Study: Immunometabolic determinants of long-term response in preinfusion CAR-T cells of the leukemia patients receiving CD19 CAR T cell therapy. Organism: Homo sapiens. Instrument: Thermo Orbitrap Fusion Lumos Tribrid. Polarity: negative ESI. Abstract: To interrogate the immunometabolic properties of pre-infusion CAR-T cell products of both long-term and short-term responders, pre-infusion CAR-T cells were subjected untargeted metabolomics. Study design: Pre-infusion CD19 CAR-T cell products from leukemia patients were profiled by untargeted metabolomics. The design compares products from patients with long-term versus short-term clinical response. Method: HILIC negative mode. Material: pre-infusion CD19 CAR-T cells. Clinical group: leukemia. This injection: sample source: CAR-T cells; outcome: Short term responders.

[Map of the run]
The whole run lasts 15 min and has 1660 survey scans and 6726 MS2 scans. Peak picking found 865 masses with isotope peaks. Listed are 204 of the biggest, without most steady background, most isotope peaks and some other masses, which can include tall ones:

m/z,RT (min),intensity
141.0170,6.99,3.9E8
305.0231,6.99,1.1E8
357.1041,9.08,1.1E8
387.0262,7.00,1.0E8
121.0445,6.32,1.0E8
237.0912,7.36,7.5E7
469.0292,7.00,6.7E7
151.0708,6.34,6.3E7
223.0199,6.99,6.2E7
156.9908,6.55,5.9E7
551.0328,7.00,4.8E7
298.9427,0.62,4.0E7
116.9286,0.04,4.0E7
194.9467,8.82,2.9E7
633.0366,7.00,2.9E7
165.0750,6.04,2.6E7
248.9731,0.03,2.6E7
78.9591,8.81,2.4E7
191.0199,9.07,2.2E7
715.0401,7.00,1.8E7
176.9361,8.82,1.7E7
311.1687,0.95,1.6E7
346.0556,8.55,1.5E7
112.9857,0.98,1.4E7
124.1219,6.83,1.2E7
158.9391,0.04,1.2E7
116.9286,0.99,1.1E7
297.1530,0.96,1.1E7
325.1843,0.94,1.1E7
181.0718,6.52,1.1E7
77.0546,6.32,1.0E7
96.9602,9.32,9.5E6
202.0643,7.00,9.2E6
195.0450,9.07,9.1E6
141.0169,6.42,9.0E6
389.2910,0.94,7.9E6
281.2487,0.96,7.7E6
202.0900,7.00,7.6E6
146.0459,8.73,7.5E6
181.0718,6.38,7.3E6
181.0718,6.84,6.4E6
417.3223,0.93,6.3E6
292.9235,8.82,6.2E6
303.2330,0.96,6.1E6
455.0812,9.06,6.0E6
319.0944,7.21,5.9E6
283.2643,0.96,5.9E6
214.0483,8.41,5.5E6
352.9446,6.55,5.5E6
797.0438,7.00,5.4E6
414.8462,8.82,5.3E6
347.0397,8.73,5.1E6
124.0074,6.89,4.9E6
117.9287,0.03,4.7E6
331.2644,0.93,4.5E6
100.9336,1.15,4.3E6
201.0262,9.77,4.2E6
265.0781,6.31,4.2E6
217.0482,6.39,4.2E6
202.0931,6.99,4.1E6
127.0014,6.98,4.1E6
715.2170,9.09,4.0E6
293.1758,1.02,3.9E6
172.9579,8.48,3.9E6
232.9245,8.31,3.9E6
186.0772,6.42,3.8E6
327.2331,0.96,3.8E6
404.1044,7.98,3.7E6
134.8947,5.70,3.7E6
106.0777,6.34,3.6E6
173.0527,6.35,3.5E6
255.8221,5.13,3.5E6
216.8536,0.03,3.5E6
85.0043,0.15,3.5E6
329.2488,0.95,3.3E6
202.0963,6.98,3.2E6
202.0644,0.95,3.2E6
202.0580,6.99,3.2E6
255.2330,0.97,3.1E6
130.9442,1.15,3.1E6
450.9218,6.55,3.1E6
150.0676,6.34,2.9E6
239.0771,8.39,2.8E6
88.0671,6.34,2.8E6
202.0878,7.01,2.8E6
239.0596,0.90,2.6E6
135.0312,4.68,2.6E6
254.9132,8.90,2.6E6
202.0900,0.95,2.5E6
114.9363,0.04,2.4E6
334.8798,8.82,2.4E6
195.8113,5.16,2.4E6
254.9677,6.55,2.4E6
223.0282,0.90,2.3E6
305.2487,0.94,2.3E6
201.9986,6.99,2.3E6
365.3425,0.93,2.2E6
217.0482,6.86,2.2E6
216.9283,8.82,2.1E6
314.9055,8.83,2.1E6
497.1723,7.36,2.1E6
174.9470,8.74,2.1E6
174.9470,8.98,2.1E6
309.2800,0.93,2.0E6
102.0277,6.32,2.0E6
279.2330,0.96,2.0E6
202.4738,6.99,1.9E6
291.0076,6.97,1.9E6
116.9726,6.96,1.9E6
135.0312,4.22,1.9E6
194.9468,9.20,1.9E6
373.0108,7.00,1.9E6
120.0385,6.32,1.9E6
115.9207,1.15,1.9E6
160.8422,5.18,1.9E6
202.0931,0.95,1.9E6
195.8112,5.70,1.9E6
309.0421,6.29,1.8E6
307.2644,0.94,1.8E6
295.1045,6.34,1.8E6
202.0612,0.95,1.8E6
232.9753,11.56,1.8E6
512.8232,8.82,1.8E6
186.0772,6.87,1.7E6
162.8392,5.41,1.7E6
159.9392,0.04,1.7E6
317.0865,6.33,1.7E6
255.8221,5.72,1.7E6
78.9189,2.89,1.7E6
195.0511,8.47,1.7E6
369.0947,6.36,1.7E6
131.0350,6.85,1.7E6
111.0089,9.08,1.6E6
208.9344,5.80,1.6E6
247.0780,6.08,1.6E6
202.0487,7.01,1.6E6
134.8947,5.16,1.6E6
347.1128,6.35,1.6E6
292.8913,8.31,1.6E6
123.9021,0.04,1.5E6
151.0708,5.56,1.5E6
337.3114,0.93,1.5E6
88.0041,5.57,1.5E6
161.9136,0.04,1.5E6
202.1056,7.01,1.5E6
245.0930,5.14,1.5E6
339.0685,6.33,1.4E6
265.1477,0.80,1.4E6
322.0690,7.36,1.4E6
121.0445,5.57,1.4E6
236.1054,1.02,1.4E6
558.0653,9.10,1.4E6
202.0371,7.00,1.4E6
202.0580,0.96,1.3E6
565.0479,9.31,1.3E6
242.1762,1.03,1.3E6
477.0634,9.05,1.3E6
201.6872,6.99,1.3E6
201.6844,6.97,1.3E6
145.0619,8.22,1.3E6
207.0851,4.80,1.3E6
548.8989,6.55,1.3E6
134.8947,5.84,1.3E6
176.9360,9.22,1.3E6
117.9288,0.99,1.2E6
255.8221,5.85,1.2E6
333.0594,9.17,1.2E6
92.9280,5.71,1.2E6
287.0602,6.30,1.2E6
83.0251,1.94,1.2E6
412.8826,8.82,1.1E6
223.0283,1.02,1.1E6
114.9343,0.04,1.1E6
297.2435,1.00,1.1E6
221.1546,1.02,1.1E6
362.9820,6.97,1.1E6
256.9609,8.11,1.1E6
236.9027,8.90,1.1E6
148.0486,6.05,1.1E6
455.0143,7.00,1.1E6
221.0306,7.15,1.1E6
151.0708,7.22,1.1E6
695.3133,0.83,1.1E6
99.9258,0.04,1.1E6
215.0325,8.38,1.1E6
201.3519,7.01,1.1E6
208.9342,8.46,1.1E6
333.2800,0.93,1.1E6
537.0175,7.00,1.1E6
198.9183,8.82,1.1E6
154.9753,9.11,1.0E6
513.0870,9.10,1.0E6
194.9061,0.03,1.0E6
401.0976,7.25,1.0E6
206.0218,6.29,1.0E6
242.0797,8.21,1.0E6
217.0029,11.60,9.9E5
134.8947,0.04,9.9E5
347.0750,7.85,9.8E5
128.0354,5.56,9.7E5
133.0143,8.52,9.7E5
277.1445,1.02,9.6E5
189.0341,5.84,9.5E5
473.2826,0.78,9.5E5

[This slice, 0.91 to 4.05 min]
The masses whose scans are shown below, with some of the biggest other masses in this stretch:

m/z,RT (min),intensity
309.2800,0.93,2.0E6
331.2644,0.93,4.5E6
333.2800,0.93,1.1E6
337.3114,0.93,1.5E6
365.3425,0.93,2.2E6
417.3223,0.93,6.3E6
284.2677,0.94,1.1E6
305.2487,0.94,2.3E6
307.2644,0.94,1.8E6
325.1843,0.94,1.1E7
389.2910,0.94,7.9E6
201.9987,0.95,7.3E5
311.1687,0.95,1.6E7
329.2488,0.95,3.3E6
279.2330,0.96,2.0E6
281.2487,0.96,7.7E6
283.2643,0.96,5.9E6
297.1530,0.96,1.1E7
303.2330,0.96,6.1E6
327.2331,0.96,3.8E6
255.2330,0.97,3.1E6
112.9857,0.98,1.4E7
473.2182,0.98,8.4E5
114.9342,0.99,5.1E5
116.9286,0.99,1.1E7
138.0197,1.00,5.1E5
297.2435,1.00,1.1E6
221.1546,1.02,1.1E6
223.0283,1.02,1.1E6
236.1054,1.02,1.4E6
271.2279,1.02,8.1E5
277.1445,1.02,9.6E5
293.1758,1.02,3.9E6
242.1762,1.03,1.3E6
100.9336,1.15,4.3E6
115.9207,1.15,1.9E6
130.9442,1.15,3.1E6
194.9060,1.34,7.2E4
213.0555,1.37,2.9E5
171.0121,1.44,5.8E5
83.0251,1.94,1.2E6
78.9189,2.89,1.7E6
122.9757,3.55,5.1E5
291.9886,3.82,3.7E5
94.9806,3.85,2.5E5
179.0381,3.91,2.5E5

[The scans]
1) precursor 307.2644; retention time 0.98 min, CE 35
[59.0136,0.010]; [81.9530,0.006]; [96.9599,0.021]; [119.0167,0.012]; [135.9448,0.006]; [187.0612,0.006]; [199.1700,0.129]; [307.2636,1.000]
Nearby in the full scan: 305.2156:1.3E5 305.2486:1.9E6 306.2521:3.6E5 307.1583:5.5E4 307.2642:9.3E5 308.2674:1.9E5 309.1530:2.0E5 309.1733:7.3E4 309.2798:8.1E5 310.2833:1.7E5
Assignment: Tentatively the lipid FA 20:2 (C20H36O2, [M-H]-).
Fragment ions:
  59.0136: C2H3O2-
  199.1700: C12H23O2-
  307.2636: precursor

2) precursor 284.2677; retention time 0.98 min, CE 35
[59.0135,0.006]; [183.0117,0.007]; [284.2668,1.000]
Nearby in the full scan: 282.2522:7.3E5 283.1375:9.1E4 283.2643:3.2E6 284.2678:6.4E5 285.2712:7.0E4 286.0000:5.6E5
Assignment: Tentative composition C18H35O2-. What was isolated is the M+1 isotope of that ion.

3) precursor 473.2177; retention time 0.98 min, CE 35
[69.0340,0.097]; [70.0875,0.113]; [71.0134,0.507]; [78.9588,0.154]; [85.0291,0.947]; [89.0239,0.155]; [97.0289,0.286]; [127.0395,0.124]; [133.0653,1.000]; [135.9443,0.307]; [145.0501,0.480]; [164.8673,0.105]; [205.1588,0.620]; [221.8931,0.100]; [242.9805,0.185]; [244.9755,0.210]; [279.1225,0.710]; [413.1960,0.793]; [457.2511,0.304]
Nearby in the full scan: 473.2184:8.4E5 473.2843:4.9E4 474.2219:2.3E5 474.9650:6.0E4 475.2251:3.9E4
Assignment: Precursor ion composition C26H33O8-; no structure assigned.
Fragment ions:
  69.0340: C4H5O-
  71.0134: C3H3O2-
  85.0291: C4H5O2-
  89.0239: C3H5O3-
  97.0289: C5H5O2-
  127.0395: C6H7O3-
  133.0653: C9H9O-
  145.0501: C6H9O4-
  205.1588: C14H21O-
  279.1225: C15H19O5-
  413.1960: C24H29O6- (loss of C2H4O2)

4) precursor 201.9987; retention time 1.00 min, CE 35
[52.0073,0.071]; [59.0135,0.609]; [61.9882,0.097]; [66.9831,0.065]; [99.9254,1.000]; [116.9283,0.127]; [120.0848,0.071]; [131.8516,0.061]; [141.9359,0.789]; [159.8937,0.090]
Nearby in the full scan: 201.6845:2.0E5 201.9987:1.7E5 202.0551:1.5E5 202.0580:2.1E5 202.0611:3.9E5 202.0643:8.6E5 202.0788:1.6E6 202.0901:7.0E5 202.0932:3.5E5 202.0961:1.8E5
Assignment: Likely inorganic or metal-containing ion. The spectrum may be mixed.

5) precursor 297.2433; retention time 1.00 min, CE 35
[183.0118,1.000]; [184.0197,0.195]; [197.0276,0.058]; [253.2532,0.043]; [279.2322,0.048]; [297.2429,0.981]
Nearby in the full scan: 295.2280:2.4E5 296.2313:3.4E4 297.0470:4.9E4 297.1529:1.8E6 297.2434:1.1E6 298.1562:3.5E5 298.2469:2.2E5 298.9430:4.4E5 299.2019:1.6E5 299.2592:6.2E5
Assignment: Ion C18H33O3-, likely [M-H]- of C18H34O3; structure open. The spectrum may be mixed.

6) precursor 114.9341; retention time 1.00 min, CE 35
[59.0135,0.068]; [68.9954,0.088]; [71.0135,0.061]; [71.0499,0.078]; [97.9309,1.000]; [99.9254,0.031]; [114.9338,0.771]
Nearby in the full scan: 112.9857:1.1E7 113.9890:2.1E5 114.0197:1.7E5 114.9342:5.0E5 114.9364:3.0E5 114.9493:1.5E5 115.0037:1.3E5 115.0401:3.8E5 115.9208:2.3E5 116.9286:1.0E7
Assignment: Unknown. The spectrum may be mixed.

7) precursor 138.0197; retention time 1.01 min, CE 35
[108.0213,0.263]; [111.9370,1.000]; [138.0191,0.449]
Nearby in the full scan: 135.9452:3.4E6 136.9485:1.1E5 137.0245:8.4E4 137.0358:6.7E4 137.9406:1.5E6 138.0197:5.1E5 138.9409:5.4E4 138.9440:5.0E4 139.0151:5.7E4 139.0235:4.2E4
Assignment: The ion is C6H4NO3-. The spectrum may be mixed.

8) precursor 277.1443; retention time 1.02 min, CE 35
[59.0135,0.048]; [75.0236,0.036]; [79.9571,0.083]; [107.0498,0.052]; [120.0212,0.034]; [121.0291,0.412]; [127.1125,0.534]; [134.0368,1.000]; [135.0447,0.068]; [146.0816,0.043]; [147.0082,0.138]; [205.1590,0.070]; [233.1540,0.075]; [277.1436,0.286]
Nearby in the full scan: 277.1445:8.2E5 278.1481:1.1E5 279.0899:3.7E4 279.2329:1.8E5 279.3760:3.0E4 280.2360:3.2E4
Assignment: Ion C16H21O4-, likely [M-H]- of C16H22O4; structure open.
Fragment ions:
  59.0135: C2H3O2-
  107.0498: C7H7O-
  121.0291: C7H5O2-
  127.1125: C8H15O-
  134.0368: C8H6O2-•
  135.0447: C8H7O2-
  205.1590: C14H21O- (loss of C2O3)
  233.1540: C15H21O2- (loss of CO2)
  277.1436: precursor

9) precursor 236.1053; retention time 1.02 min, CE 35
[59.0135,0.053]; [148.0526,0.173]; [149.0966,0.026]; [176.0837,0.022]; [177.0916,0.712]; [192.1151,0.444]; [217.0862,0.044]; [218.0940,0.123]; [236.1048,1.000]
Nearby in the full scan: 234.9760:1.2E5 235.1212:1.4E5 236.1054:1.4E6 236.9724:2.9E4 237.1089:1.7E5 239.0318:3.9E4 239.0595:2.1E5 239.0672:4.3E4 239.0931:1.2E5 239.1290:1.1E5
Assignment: Formula candidates: C9H19NO4P-, score 0.11. Mass differences fit H2O to 218.0940, CO2 to 192.1151. Low-mass fragments fit 59.0135 C2H3O2-.

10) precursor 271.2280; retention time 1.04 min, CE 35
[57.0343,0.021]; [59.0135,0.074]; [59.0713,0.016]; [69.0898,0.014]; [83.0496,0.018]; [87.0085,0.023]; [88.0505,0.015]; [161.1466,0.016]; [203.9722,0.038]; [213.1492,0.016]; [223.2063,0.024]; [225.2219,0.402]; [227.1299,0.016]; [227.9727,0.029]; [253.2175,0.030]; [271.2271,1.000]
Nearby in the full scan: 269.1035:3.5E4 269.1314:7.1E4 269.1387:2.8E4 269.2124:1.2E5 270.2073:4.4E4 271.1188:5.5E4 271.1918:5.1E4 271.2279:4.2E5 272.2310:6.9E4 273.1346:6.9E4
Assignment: The ion is C16H31O3-.
Fragment ions:
  57.0343: C3H5O-
  59.0135: C2H3O2-
  83.0496: C5H7O-
  87.0085: C3H3O3-
  223.2063: C15H27O- (loss of CH4O2)
  225.2219: C15H29O- (loss of CH2O2)
  253.2175: C16H29O2- (loss of H2O)
  271.2271: precursor

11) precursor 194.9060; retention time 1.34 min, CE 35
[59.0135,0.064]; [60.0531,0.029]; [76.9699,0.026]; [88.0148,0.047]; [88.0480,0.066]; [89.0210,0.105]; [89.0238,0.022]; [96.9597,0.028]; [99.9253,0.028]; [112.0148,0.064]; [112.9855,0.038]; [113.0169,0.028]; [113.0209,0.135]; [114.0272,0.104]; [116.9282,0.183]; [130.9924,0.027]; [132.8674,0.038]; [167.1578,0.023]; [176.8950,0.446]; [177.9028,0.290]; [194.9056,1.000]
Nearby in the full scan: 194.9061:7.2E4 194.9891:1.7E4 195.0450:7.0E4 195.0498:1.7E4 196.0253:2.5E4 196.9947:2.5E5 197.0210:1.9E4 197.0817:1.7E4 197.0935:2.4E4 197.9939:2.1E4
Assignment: Likely metal adduct ion. The spectrum may be mixed.

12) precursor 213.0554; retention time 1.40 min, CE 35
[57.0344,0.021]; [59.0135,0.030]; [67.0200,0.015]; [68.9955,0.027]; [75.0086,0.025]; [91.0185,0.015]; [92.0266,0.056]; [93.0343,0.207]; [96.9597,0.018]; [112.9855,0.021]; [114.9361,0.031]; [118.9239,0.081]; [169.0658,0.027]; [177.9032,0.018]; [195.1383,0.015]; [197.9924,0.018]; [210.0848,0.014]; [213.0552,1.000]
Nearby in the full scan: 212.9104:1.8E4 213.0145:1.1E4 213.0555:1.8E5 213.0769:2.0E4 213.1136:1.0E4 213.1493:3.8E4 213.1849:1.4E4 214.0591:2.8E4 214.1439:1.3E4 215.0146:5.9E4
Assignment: Ion C13H9O3-, likely [M-H]- of C13H10O3; structure open.
Structure candidates for C13H10O3 [M-H]-, most likely first:
  4,4'-Dihydroxybenzophenone, O=C(c1ccc(O)cc1)c1ccc(O)cc1 0.08
  Diphenyl carbonate, O=C(Oc1ccccc1)Oc1ccccc1 0.05
  none of these 0.87
Fragment ions:
  59.0135: C2H3O2-
  75.0086: C2H3O3-
  92.0266: C6H4O-•
  93.0343: C6H5O-
  169.0658: C12H9O- (loss of CO2)
  213.0552: precursor

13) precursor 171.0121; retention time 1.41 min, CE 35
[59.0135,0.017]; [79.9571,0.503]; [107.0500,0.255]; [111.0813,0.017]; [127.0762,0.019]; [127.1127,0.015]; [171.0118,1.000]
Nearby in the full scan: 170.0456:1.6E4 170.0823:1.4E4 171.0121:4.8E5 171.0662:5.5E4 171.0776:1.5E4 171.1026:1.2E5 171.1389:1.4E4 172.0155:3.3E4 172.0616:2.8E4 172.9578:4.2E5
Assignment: The ion is C7H7O3S-. Likely class: Benzene and substituted derivatives.
Fragment ions:
  107.0500: C7H7O- (loss of O2S)
  171.0118: precursor

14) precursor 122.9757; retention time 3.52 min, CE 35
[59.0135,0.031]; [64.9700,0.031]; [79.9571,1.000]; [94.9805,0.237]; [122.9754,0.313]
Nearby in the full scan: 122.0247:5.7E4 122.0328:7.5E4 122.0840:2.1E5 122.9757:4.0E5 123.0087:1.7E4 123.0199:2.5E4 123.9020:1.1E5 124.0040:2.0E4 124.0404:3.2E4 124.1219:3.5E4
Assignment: The ion is C2H3O4S-.
Fragment ions:
  94.9805: CH3O3S- (loss of CO)
  122.9754: precursor

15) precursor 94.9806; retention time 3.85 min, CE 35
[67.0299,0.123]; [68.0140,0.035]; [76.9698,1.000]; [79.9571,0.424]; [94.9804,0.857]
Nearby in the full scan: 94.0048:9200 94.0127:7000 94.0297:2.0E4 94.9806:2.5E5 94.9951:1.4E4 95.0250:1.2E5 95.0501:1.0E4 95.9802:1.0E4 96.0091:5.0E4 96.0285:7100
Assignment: The ion is CH3O3S-. Possibly formed in the source.
Fragment ions:
  76.9698: CHO2S- (loss of H2O)
  94.9804: precursor

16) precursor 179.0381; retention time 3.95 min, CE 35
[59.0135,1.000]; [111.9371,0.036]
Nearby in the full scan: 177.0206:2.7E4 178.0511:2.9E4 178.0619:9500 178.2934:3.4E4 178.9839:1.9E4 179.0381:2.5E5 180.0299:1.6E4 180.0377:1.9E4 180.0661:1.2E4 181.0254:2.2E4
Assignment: Tentative composition C6H11O4S-.
Fragment ions:
  59.0135: C2H3O2-

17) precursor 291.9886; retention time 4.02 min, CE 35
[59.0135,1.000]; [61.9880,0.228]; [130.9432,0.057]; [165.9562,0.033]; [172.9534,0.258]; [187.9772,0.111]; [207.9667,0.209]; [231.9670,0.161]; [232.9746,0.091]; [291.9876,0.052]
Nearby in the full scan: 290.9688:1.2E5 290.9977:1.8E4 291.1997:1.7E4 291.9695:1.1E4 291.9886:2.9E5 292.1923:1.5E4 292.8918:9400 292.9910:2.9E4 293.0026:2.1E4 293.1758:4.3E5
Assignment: Formula candidates: C7H6N3O8S-, score 0.30. Mass differences fit C2H4O2 to 231.9670. Low-mass fragments fit 59.0135 C2H3O2-.

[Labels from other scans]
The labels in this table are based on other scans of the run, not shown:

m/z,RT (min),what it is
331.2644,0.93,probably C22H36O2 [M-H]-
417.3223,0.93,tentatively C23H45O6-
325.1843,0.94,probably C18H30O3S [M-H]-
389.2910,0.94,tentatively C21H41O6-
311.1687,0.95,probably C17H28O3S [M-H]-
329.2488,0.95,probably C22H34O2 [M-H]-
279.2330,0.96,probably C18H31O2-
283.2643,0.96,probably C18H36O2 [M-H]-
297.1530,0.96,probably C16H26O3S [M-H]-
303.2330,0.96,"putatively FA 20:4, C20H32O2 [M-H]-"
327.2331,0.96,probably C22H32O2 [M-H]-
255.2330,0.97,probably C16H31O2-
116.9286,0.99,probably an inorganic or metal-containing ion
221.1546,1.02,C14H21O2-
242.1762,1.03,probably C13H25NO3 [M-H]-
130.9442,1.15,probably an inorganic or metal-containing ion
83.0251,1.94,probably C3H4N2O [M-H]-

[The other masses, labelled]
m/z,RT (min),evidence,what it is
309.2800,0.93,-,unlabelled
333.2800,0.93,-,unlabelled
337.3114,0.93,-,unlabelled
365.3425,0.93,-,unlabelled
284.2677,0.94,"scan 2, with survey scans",probably an isotope peak of 283.2643
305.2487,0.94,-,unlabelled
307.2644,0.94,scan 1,"tentatively FA 20:2, C20H36O2 [M-H]-"
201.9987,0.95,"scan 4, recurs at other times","probably an inorganic or metal-containing ion (perhaps background, or a peak's tail)"
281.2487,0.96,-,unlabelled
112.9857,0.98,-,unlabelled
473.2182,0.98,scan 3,C26H33O8-
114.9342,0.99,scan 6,unlabelled
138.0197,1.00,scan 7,probably C6H4NO3- (the spectrum may be mixed)
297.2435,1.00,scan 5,probably C18H34O3 [M-H]- (the spectrum may be mixed)
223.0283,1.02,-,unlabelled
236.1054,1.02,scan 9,unlabelled
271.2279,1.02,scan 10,C16H31O3-
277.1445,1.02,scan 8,probably C16H22O4 [M-H]-
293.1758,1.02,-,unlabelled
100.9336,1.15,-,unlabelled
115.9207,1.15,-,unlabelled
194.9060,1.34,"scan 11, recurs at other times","probably a metal adduct ion (perhaps background, or a peak's tail)"
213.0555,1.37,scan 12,probably C13H10O3 [M-H]-
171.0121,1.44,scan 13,C7H7O3S-
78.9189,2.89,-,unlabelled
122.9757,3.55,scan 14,C2H3O4S-
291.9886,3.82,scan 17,unlabelled
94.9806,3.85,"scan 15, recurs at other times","probably CH3O3S- (perhaps background, or a peak's tail)"
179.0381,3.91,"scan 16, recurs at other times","tentatively C6H11O4S- (perhaps background, or a peak's tail)"